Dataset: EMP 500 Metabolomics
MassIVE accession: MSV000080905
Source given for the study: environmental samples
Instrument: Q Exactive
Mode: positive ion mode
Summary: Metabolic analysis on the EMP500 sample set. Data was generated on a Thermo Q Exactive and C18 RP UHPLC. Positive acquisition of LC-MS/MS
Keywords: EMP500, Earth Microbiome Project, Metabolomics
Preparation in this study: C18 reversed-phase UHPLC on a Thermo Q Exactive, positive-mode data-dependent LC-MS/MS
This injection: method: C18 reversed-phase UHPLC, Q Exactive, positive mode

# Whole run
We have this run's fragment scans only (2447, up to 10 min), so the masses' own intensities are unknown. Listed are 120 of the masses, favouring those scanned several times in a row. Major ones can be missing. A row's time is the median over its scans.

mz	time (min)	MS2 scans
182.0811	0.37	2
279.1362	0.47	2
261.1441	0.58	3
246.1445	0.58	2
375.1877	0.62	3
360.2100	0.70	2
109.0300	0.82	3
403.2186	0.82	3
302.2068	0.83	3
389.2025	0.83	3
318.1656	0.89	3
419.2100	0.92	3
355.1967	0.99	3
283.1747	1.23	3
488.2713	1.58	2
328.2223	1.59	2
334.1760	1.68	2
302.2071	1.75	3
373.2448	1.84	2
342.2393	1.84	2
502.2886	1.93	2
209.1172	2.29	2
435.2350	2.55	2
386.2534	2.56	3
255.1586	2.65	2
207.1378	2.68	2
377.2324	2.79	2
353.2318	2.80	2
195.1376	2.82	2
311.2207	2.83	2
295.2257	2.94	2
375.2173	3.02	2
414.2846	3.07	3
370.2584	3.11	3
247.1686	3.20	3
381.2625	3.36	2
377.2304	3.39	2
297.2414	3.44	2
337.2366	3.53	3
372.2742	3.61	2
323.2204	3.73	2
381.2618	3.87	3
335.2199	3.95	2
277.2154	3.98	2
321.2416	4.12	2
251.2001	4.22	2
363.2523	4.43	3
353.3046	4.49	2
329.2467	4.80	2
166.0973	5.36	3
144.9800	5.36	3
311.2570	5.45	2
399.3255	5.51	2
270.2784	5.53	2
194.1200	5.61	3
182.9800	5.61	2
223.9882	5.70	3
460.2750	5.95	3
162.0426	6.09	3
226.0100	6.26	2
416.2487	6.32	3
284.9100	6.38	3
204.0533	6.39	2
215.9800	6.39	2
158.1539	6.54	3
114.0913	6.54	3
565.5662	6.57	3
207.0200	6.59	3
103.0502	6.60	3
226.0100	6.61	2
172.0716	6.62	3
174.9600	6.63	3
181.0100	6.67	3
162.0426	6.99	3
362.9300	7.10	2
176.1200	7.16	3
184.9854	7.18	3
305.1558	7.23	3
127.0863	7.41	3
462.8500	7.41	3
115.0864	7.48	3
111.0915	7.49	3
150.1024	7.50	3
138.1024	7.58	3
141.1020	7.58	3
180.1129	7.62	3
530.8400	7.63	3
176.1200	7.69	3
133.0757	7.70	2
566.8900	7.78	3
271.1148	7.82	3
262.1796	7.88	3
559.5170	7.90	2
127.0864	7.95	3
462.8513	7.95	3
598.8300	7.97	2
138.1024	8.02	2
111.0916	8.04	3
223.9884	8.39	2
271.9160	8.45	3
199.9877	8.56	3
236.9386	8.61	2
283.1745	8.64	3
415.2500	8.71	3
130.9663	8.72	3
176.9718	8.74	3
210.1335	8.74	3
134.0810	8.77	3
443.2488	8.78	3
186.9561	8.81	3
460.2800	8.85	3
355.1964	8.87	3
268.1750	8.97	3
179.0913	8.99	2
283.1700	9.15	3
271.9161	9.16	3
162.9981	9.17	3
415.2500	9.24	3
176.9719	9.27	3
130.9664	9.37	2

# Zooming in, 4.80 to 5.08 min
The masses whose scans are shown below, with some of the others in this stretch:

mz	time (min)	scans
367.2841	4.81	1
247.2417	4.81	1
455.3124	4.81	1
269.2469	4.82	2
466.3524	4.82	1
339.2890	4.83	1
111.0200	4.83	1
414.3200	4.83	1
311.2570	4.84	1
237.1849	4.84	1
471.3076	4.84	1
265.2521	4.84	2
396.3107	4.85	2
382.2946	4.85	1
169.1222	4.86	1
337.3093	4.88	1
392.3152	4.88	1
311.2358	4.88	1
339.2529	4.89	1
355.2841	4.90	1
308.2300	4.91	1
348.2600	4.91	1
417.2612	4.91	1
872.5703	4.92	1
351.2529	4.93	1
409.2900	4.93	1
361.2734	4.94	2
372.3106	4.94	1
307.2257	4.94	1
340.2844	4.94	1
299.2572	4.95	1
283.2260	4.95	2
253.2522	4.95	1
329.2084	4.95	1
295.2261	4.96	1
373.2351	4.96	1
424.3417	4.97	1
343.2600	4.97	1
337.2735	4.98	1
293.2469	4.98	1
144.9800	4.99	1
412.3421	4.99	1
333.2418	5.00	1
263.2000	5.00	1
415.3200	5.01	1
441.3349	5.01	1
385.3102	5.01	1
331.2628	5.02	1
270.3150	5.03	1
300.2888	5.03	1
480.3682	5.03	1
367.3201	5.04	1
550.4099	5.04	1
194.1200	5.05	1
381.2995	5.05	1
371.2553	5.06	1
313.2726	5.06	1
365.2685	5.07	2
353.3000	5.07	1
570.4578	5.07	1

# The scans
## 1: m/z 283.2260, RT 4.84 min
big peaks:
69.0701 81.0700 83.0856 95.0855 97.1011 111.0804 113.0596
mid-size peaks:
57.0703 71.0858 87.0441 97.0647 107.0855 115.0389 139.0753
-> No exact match. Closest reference: FA 16:1 ([M+H-H2O]+ 237.2213), shifted by +46.0055 (+CH2O2). (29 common, 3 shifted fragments) Ion formula C17H31O3+. Treat the relationship as a lead only.
Peaks:
  m/z 139.0753 C8H11O2+
  m/z 113.0596 C6H9O2+
  m/z 111.0804 C7H11O+
  m/z 107.0855 C8H11+
  m/z 97.1011 C7H13+
  m/z 97.0647 C6H9O+
  m/z 95.0855 C7H11+
  m/z 83.0856 C6H11+
  m/z 81.0700 C6H9+
  m/z 71.0858 C5H11+
  m/z 69.0701 C5H9+
  m/z 57.0703 C4H9+

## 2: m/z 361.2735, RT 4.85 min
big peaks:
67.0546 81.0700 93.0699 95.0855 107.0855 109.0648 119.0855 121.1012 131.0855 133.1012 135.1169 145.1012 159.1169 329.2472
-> The ion is C23H37O3+. Estimated probability 1.00.
Peaks:
  m/z 329.2472 C22H33O2+ loss of CH4O
  m/z 159.1169 C12H15+
  m/z 145.1012 C11H13+
  m/z 135.1169 C10H15+
  m/z 133.1012 C10H13+
  m/z 131.0855 C10H11+
  m/z 119.0855 C9H11+
  m/z 109.0648 C7H9O+
  m/z 107.0855 C8H11+
  m/z 95.0855 C7H11+
  m/z 93.0699 C7H9+
  m/z 81.0700 C6H9+
  m/z 67.0546 C5H7+

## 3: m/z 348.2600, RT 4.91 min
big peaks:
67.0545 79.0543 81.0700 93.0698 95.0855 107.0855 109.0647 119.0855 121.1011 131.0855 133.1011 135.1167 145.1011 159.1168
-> Best ion formula, uncertain: C22H35O3+. What was isolated is the M+1 isotope of that ion. Estimated probability 0.72.

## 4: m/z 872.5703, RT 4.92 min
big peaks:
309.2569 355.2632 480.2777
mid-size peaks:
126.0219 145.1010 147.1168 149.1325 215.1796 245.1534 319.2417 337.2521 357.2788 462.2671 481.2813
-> By mass alone: 149.1325 C11H17+, 147.1168 C11H15+, 145.1010 C11H13+. Formula: undetermined. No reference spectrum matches.

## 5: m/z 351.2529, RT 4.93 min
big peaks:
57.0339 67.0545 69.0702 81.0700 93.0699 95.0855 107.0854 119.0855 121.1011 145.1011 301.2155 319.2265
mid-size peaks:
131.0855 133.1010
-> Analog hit: FA 18:3;O2 | [M+H-H2O]+ | delta +58.0419 | +C3H6O. 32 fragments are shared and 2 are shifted. Ion formula C21H35O4+. The formula is firmer than the structure.
Peaks:
  m/z 145.1011 C11H13+
  m/z 133.1010 C10H13+
  m/z 131.0855 C10H11+
  m/z 119.0855 C9H11+
  m/z 107.0854 C8H11+
  m/z 95.0855 C7H11+
  m/z 93.0699 C7H9+
  m/z 81.0700 C6H9+
  m/z 69.0702 C5H9+
  m/z 67.0545 C5H7+
  m/z 57.0339 C3H5O+

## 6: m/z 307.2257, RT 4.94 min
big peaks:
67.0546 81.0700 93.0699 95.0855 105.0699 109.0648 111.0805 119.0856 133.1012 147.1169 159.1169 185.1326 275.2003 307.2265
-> The ion is C19H31O3+. Estimated probability 1.00.
Peaks:
  m/z 307.2265 C19H31O3+ (precursor)
  m/z 275.2003 C18H27O2+ loss of CH4O
  m/z 159.1169 C12H15+
  m/z 147.1169 C11H15+
  m/z 133.1012 C10H13+
  m/z 119.0856 C9H11+
  m/z 111.0805 C7H11O+
  m/z 109.0648 C7H9O+
  m/z 105.0699 C8H9+
  m/z 95.0855 C7H11+
  m/z 93.0699 C7H9+
  m/z 81.0700 C6H9+
  m/z 67.0546 C5H7+

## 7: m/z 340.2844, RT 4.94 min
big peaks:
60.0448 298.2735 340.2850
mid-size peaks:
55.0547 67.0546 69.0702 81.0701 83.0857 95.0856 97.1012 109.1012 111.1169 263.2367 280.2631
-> Likely formula C20H37NO3 ([M+H]+, ion C20H38NO3+). Estimated probability 0.79.
Peaks:
  m/z 340.2850 C20H38NO3+ (precursor)
  m/z 298.2735 C18H36NO2+ loss of C2H2O
  m/z 280.2631 C18H34NO+ loss of C2H4O2
  m/z 263.2367 C18H31O+ loss of C2H7NO2
  m/z 111.1169 C8H15+
  m/z 109.1012 C8H13+
  m/z 97.1012 C7H13+
  m/z 95.0856 C7H11+
  m/z 83.0857 C6H11+
  m/z 81.0701 C6H9+
  m/z 69.0702 C5H9+
  m/z 67.0546 C5H7+
  m/z 60.0448 C2H6NO+
  m/z 55.0547 C4H7+

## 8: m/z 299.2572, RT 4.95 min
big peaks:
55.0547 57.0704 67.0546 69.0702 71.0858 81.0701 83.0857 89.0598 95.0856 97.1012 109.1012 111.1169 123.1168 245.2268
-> The ion is C18H35O3+. Estimated probability 1.00.
Peaks:
  m/z 245.2268 C18H29+ loss of 3 H2O
  m/z 123.1168 C9H15+
  m/z 111.1169 C8H15+
  m/z 109.1012 C8H13+
  m/z 97.1012 C7H13+
  m/z 95.0856 C7H11+
  m/z 83.0857 C6H11+
  m/z 81.0701 C6H9+
  m/z 71.0858 C5H11+
  m/z 69.0702 C5H9+
  m/z 67.0546 C5H7+
  m/z 57.0704 C4H9+
  m/z 55.0547 C4H7+

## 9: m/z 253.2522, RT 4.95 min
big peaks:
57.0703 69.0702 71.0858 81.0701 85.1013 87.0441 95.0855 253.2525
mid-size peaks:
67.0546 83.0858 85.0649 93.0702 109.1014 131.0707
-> The ion is C17H33O+. Estimated probability 0.98.
Peaks:
  m/z 253.2525 C17H33O+ (precursor)
  m/z 109.1014 C8H13+
  m/z 95.0855 C7H11+
  m/z 93.0702 C7H9+
  m/z 85.1013 C6H13+
  m/z 85.0649 C5H9O+
  m/z 83.0858 C6H11+
  m/z 81.0701 C6H9+
  m/z 71.0858 C5H11+
  m/z 69.0702 C5H9+
  m/z 67.0546 C5H7+
  m/z 57.0703 C4H9+

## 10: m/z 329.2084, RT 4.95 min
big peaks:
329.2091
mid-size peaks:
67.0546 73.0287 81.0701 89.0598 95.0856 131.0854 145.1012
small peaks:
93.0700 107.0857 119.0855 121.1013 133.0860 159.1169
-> Likely formula C21H28O3 ([M+H]+, ion C21H29O3+). This scan alone may not settle the call. Estimated probability 0.70.
Candidates for C21H28O3 [M+H]+, with the chance of each:
  methyl 7-oxodehydroabietate, COC(=O)C1(C)CCCC2(C)c3ccc(C(C)C)cc3C(=O)CC12: 24%
  COC(=O)C1(C)CCCC2(C)c3cc(O)c(C(C)C)cc3C=CC12: 8%
  C=C(C)c1cc(O)cc2c1CCC1C(C)(C(=O)OC)CCCC21C: 5%
  none of these: 63%
Peaks:
  m/z 329.2091 C21H29O3+ (precursor)
  m/z 159.1169 C12H15+
  m/z 145.1012 C11H13+
  m/z 131.0854 C10H11+
  m/z 119.0855 C9H11+
  m/z 107.0857 C8H11+
  m/z 95.0856 C7H11+
  m/z 93.0700 C7H9+
  m/z 81.0701 C6H9+
  m/z 73.0287 C3H5O2+
  m/z 67.0546 C5H7+

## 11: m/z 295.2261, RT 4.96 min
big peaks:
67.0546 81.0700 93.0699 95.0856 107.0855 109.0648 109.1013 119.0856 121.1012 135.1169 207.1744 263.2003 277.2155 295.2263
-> The ion is C18H31O3+. Estimated probability 1.00.
Peaks:
  m/z 295.2263 C18H31O3+ (precursor)
  m/z 277.2155 C18H29O2+ loss of H2O
  m/z 263.2003 C17H27O2+ loss of CH4O
  m/z 207.1744 C14H23O+ loss of C4H8O2
  m/z 135.1169 C10H15+
  m/z 119.0856 C9H11+
  m/z 109.1013 C8H13+
  m/z 109.0648 C7H9O+
  m/z 107.0855 C8H11+
  m/z 95.0856 C7H11+
  m/z 93.0699 C7H9+
  m/z 81.0700 C6H9+
  m/z 67.0546 C5H7+

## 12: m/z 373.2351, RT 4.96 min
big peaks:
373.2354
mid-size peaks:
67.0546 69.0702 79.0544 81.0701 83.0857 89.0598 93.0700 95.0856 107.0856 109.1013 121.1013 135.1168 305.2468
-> Best ion formula, uncertain: C23H33O4+. This scan alone may not settle the call. Estimated probability 0.90.
Peaks:
  m/z 373.2354 C23H33O4+ (precursor)
  m/z 135.1168 C10H15+
  m/z 109.1013 C8H13+
  m/z 107.0856 C8H11+
  m/z 95.0856 C7H11+
  m/z 93.0700 C7H9+
  m/z 83.0857 C6H11+
  m/z 81.0701 C6H9+
  m/z 79.0544 C6H7+
  m/z 69.0702 C5H9+
  m/z 67.0546 C5H7+

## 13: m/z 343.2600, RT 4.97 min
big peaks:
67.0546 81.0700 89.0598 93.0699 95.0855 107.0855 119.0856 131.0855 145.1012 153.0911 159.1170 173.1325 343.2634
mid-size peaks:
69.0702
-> By mass alone: 131.0855 C10H11+, 119.0856 C9H11+, 107.0855 C8H11+, 95.0855 C7H11+, 93.0699 C7H9+, 89.0598 C4H9O2+, 81.0700 C6H9+, 69.0702 C5H9+, 67.0546 C5H7+. Commonly read as 89.0598 (polyethylene glycol unit), though other structures fit. Ranked ion formulas (unconfirmed): C18H35N2O4+, score 0.13. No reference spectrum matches. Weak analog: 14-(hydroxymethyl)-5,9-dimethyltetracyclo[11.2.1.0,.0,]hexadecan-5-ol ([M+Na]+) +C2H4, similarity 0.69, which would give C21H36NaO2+.

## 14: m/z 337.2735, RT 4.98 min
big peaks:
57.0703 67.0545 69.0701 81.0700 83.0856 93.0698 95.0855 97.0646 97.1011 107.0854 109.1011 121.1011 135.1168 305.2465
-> Likely the lipid MG 18:2 (C21H38O4, [M+H-H2O]+). Estimated probability 0.88.
Peaks:
  m/z 305.2465 C20H33O2+ loss of CH4O
  m/z 135.1168 C10H15+
  m/z 109.1011 C8H13+
  m/z 107.0854 C8H11+
  m/z 97.1011 C7H13+
  m/z 97.0646 C6H9O+
  m/z 95.0855 C7H11+
  m/z 93.0698 C7H9+
  m/z 83.0856 C6H11+
  m/z 81.0700 C6H9+
  m/z 69.0701 C5H9+
  m/z 67.0545 C5H7+
  m/z 57.0703 C4H9+

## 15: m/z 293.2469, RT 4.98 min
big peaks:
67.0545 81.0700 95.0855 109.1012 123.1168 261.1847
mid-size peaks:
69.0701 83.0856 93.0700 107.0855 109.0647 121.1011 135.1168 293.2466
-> Tentatively the lipid FA 18:3 methyl ester (C19H32O2, [M+H]+). Estimated probability 0.58.
Peaks:
  m/z 293.2466 C19H33O2+ (precursor)
  m/z 135.1168 C10H15+
  m/z 123.1168 C9H15+
  m/z 109.1012 C8H13+
  m/z 109.0647 C7H9O+
  m/z 107.0855 C8H11+
  m/z 95.0855 C7H11+
  m/z 93.0700 C7H9+
  m/z 83.0856 C6H11+
  m/z 81.0700 C6H9+
  m/z 69.0701 C5H9+
  m/z 67.0545 C5H7+

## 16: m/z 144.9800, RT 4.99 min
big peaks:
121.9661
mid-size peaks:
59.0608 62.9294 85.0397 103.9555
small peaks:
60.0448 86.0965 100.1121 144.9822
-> Formula: undetermined. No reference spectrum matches.

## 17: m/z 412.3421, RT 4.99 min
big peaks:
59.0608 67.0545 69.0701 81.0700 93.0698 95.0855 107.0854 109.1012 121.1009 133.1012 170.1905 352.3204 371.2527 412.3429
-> Best ion formula, uncertain: C24H46NO4+. Estimated probability 0.53.
Peaks:
  m/z 412.3429 C24H46NO4+ (precursor)
  m/z 352.3204 C22H42NO2+ loss of C2H4O2
  m/z 170.1905 C11H24N+
  m/z 133.1012 C10H13+
  m/z 109.1012 C8H13+
  m/z 107.0854 C8H11+
  m/z 95.0855 C7H11+
  m/z 93.0698 C7H9+
  m/z 81.0700 C6H9+
  m/z 69.0701 C5H9+
  m/z 67.0545 C5H7+

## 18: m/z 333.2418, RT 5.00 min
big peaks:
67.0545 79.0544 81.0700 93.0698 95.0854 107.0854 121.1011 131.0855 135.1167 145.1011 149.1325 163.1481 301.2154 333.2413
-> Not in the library, but it fragments like FA 18:4 ethyl ester offset by +27.9949 = +CO. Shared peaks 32, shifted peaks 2. Ion C21H33O3+, neutral C21H32O3. The formula is firmer than the structure.
Peaks:
  m/z 333.2413 C21H33O3+ (precursor)
  m/z 163.1481 C12H19+
  m/z 149.1325 C11H17+
  m/z 145.1011 C11H13+
  m/z 135.1167 C10H15+
  m/z 131.0855 C10H11+
  m/z 107.0854 C8H11+
  m/z 95.0854 C7H11+
  m/z 93.0698 C7H9+
  m/z 81.0700 C6H9+
  m/z 79.0544 C6H7+
  m/z 67.0545 C5H7+

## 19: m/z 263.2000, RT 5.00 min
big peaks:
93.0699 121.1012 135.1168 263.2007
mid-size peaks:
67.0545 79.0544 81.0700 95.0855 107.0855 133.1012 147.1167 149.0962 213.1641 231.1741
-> The ion is C17H27O2+. Estimated probability 1.00.
Peaks:
  m/z 263.2007 C17H27O2+ (precursor)
  m/z 231.1741 C16H23O+ loss of CH4O
  m/z 213.1641 C16H21+
  m/z 149.0962 C10H13O+
  m/z 147.1167 C11H15+
  m/z 135.1168 C10H15+
  m/z 133.1012 C10H13+
  m/z 107.0855 C8H11+
  m/z 95.0855 C7H11+
  m/z 93.0699 C7H9+
  m/z 81.0700 C6H9+
  m/z 79.0544 C6H7+
  m/z 67.0545 C5H7+

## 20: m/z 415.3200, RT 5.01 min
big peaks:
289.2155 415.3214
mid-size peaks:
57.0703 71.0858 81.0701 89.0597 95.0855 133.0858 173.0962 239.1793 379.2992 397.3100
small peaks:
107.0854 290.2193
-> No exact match. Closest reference: Colestolone, CC(C)CCCC(C)C1CC(=O)C2=C3CCC4CC(O)CCC4(C)C3CCC21C ([M+H]+ 401.3414), shifted by +13.9793 (+O -H2). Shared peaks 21, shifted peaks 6. Formula C27H42O3, [M+H]+. Treat the relationship as a lead only.
Peaks:
  m/z 415.3214 C27H43O3+ (precursor)
  m/z 397.3100 C27H41O2+ loss of H2O
  m/z 379.2992 C27H39O+ loss of 2 H2O
  m/z 289.2155 C19H29O2+
  m/z 239.1793 C18H23+
  m/z 173.0962 C12H13O+
  m/z 107.0854 C8H11+
  m/z 95.0855 C7H11+
  m/z 81.0701 C6H9+
  m/z 71.0858 C5H11+
  m/z 57.0703 C4H9+

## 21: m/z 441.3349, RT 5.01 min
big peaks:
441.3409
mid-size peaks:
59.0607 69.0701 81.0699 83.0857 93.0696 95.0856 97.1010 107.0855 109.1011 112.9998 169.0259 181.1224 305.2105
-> By mass alone: 109.1011 C8H13+, 107.0855 C8H11+, 97.1010 C7H13+, 95.0856 C7H11+, 93.0696 C7H9+, 83.0857 C6H11+, 81.0699 C6H9+, 69.0701 C5H9+, 59.0607 C2H7N2+. Formula: undetermined. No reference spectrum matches.

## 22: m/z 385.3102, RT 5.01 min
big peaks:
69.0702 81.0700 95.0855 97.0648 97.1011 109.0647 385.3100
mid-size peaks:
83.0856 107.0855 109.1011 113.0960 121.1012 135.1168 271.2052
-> Likely formula C26H40O2 ([M+H]+, ion C26H41O2+). Estimated probability 0.96. Likely class: Steroids and steroid derivatives.
Candidates for C26H40O2 [M+H]+, with the chance of each:
  CC(C=CC(C)(C)O)C1CCC2C3CCC4=CC(=O)CCC4(C)C3CCC12C: 10%
  none of these: 90%
Peaks:
  m/z 385.3100 C26H41O2+ (precursor)
  m/z 271.2052 C19H27O+
  m/z 135.1168 C10H15+
  m/z 113.0960 C7H13O+
  m/z 109.1011 C8H13+
  m/z 109.0647 C7H9O+
  m/z 107.0855 C8H11+
  m/z 97.1011 C7H13+
  m/z 97.0648 C6H9O+
  m/z 95.0855 C7H11+
  m/z 83.0856 C6H11+
  m/z 81.0700 C6H9+
  m/z 69.0702 C5H9+

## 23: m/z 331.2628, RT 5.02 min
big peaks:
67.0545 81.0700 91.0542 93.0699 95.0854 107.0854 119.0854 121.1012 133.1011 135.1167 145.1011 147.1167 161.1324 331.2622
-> The ion is C22H35O2+. Estimated probability 1.00.
Peaks:
  m/z 331.2622 C22H35O2+ (precursor)
  m/z 161.1324 C12H17+
  m/z 147.1167 C11H15+
  m/z 145.1011 C11H13+
  m/z 135.1167 C10H15+
  m/z 133.1011 C10H13+
  m/z 119.0854 C9H11+
  m/z 107.0854 C8H11+
  m/z 95.0854 C7H11+
  m/z 93.0699 C7H9+
  m/z 91.0542 C7H7+
  m/z 81.0700 C6H9+
  m/z 67.0545 C5H7+

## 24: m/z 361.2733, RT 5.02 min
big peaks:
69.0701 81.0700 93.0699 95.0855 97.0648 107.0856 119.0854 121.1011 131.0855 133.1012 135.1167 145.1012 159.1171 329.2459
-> The ion is C23H37O3+. Estimated probability 1.00.
Peaks:
  m/z 329.2459 C22H33O2+ loss of CH4O
  m/z 159.1171 C12H15+
  m/z 145.1012 C11H13+
  m/z 135.1167 C10H15+
  m/z 133.1012 C10H13+
  m/z 131.0855 C10H11+
  m/z 119.0854 C9H11+
  m/z 107.0856 C8H11+
  m/z 97.0648 C6H9O+
  m/z 95.0855 C7H11+
  m/z 93.0699 C7H9+
  m/z 81.0700 C6H9+
  m/z 69.0701 C5H9+

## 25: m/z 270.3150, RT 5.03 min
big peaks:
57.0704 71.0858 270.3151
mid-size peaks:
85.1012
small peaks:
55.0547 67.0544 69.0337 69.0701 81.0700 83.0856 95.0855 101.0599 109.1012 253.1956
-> The ion is C18H40N+. Estimated probability 1.00. Likely class: Organonitrogen compounds.
Peaks:
  m/z 270.3151 C18H40N+ (precursor)
  m/z 85.1012 C6H13+
  m/z 71.0858 C5H11+
  m/z 69.0701 C5H9+
  m/z 57.0704 C4H9+

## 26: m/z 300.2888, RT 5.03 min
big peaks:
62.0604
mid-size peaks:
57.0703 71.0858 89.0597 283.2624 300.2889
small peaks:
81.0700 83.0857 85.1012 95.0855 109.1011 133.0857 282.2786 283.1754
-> Neutral formula C18H37NO2 ([M+H]+); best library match Palmitoylethanolamide, SMILES CCCCCCCCCCCCCCCC(=O)NCCO. Shorthand NAE 16:0. Chain, branch and double-bond positions are not determined.
Peaks:
  m/z 300.2889 C18H38NO2+ (precursor)
  m/z 283.2624 C18H35O2+ loss of NH3
  m/z 282.2786 C18H36NO+ loss of H2O
  m/z 109.1011 C8H13+
  m/z 95.0855 C7H11+
  m/z 85.1012 C6H13+
  m/z 83.0857 C6H11+
  m/z 81.0700 C6H9+
  m/z 71.0858 C5H11+
  m/z 62.0604 C2H8NO+
  m/z 57.0703 C4H9+

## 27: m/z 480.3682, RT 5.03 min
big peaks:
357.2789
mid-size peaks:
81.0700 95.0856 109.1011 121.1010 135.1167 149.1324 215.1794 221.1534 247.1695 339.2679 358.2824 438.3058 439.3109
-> Best ion formula, uncertain: C28H50NO5+. Some main peaks are unassigned, so the spectrum may be mixed.

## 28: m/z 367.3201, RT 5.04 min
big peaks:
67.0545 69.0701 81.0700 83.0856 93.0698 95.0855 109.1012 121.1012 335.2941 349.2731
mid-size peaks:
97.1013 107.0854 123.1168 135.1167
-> The ion is C23H43O3+. Estimated probability 0.97.
Peaks:
  m/z 335.2941 C22H39O2+ loss of CH4O
  m/z 135.1167 C10H15+
  m/z 123.1168 C9H15+
  m/z 109.1012 C8H13+
  m/z 107.0854 C8H11+
  m/z 97.1013 C7H13+
  m/z 95.0855 C7H11+
  m/z 93.0698 C7H9+
  m/z 83.0856 C6H11+
  m/z 81.0700 C6H9+
  m/z 69.0701 C5H9+
  m/z 67.0545 C5H7+

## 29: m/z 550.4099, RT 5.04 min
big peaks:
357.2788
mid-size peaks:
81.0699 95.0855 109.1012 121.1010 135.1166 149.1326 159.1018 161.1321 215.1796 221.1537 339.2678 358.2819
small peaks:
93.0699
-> Best ion formula, uncertain: C32H56NO6+. This scan alone may not settle the call. Estimated probability 0.75.
Peaks:
  m/z 357.2788 C24H37O2+
  m/z 221.1537 C14H21O2+
  m/z 215.1796 C16H23+
  m/z 161.1321 C12H17+
  m/z 159.1018 C8H15O3+
  m/z 149.1326 C11H17+
  m/z 135.1166 C10H15+
  m/z 109.1012 C8H13+
  m/z 95.0855 C7H11+
  m/z 93.0699 C7H9+
  m/z 81.0699 C6H9+

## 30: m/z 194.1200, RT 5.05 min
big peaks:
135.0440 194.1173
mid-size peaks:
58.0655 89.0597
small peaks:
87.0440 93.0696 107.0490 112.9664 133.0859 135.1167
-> Likely formula C11H15NO2 ([M+H]+, ion C11H16NO2+). Estimated probability 0.82.
Candidates for C11H15NO2 [M+H]+, with the chance of each:
  Butyl 4-aminobenzoate, CCCCOC(=O)c1ccc(N)cc1: 20%
  pentyl pyridine-4-carboxylate, CCCCCOC(=O)c1ccncc1: 4%
  none of these: 76%
Peaks:
  m/z 194.1173 C11H16NO2+ (precursor)
  m/z 135.1167 C10H15+ loss of CHNO2
  m/z 135.0440 C8H7O2+ loss of C3H9N
  m/z 107.0490 C7H7O+ loss of C4H9NO
  m/z 87.0440 C4H7O2+
  m/z 58.0655 C3H8N+

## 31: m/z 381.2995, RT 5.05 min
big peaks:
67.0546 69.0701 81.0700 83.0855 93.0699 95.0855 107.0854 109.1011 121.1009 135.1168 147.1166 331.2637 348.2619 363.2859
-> The ion is C23H41O4+. Estimated probability 0.93.
Peaks:
  m/z 331.2637 C22H35O2+
  m/z 147.1166 C11H15+
  m/z 135.1168 C10H15+
  m/z 109.1011 C8H13+
  m/z 107.0854 C8H11+
  m/z 95.0855 C7H11+
  m/z 93.0699 C7H9+
  m/z 83.0855 C6H11+
  m/z 81.0700 C6H9+
  m/z 69.0701 C5H9+
  m/z 67.0546 C5H7+

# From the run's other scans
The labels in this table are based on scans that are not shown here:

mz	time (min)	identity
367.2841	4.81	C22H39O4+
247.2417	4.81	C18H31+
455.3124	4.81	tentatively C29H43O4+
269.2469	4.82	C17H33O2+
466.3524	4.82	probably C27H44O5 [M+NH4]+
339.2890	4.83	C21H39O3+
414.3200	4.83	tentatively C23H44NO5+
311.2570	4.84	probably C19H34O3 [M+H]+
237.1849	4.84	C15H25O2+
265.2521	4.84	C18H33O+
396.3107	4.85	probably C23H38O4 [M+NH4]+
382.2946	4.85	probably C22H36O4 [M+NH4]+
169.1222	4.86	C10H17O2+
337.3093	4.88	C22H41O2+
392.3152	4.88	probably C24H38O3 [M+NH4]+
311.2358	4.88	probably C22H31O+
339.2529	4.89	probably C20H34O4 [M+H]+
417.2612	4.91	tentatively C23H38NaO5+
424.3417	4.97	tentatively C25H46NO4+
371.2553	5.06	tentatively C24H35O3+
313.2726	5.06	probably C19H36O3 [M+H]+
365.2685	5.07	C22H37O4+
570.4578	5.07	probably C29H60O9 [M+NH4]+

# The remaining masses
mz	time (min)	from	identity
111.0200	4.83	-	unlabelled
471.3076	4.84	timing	probably [M+Na]+ of the molecule that gives 466.3524 (C27H44O5)
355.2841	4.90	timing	probably [M+H]+ of the molecule that gives 337.2735 (likely MG 18:2)
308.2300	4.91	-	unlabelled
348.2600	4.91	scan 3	perhaps an isotope peak of C22H35O3+
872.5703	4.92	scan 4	unlabelled
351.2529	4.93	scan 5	C21H35O4+
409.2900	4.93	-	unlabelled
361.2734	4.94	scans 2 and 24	C23H37O3+
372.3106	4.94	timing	probably [M+NH4]+ of the molecule that gives 337.2735 (likely MG 18:2)
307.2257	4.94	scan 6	C19H31O3+
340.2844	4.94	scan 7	probably C20H37NO3 [M+H]+
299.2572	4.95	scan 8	C18H35O3+
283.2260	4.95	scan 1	C17H31O3+
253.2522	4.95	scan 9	C17H33O+
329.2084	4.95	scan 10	probably C21H28O3 [M+H]+
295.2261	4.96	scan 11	C18H31O3+
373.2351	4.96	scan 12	tentatively C23H33O4+
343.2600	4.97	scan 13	unlabelled
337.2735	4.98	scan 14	likely MG 18:2, C21H38O4 [M+H-H2O]+
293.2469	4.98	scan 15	tentatively FA 18:3 methyl ester, C19H32O2 [M+H]+
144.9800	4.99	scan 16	unlabelled
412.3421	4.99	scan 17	tentatively C24H46NO4+
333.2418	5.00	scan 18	C21H33O3+
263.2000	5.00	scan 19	C17H27O2+
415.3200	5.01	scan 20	probably C27H42O3 [M+H]+
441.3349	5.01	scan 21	unlabelled
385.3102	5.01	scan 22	probably C26H40O2 [M+H]+
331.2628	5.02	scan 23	C22H35O2+
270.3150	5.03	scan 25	C18H40N+
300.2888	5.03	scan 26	putatively Palmitoylethanolamide or an isomer, C18H37NO2 [M+H]+
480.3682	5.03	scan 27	tentatively C28H50NO5+ (the spectrum may be mixed)
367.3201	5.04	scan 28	C23H43O3+
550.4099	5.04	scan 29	tentatively C32H56NO6+
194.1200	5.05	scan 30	probably C11H15NO2 [M+H]+
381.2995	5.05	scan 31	C23H41O4+
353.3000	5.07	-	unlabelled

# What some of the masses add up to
- At 4.82 min, 2 masses probably come from one molecule, C27H44O5: 466.3524 [M+NH4]+ and 471.3076 [M+Na]+.
- At 4.98 min, 3 masses probably come from one molecule, likely MG 18:2 (C21H38O4): 337.2735 [M+H-H2O]+, 355.2841 [M+H]+ and 372.3106 [M+NH4]+.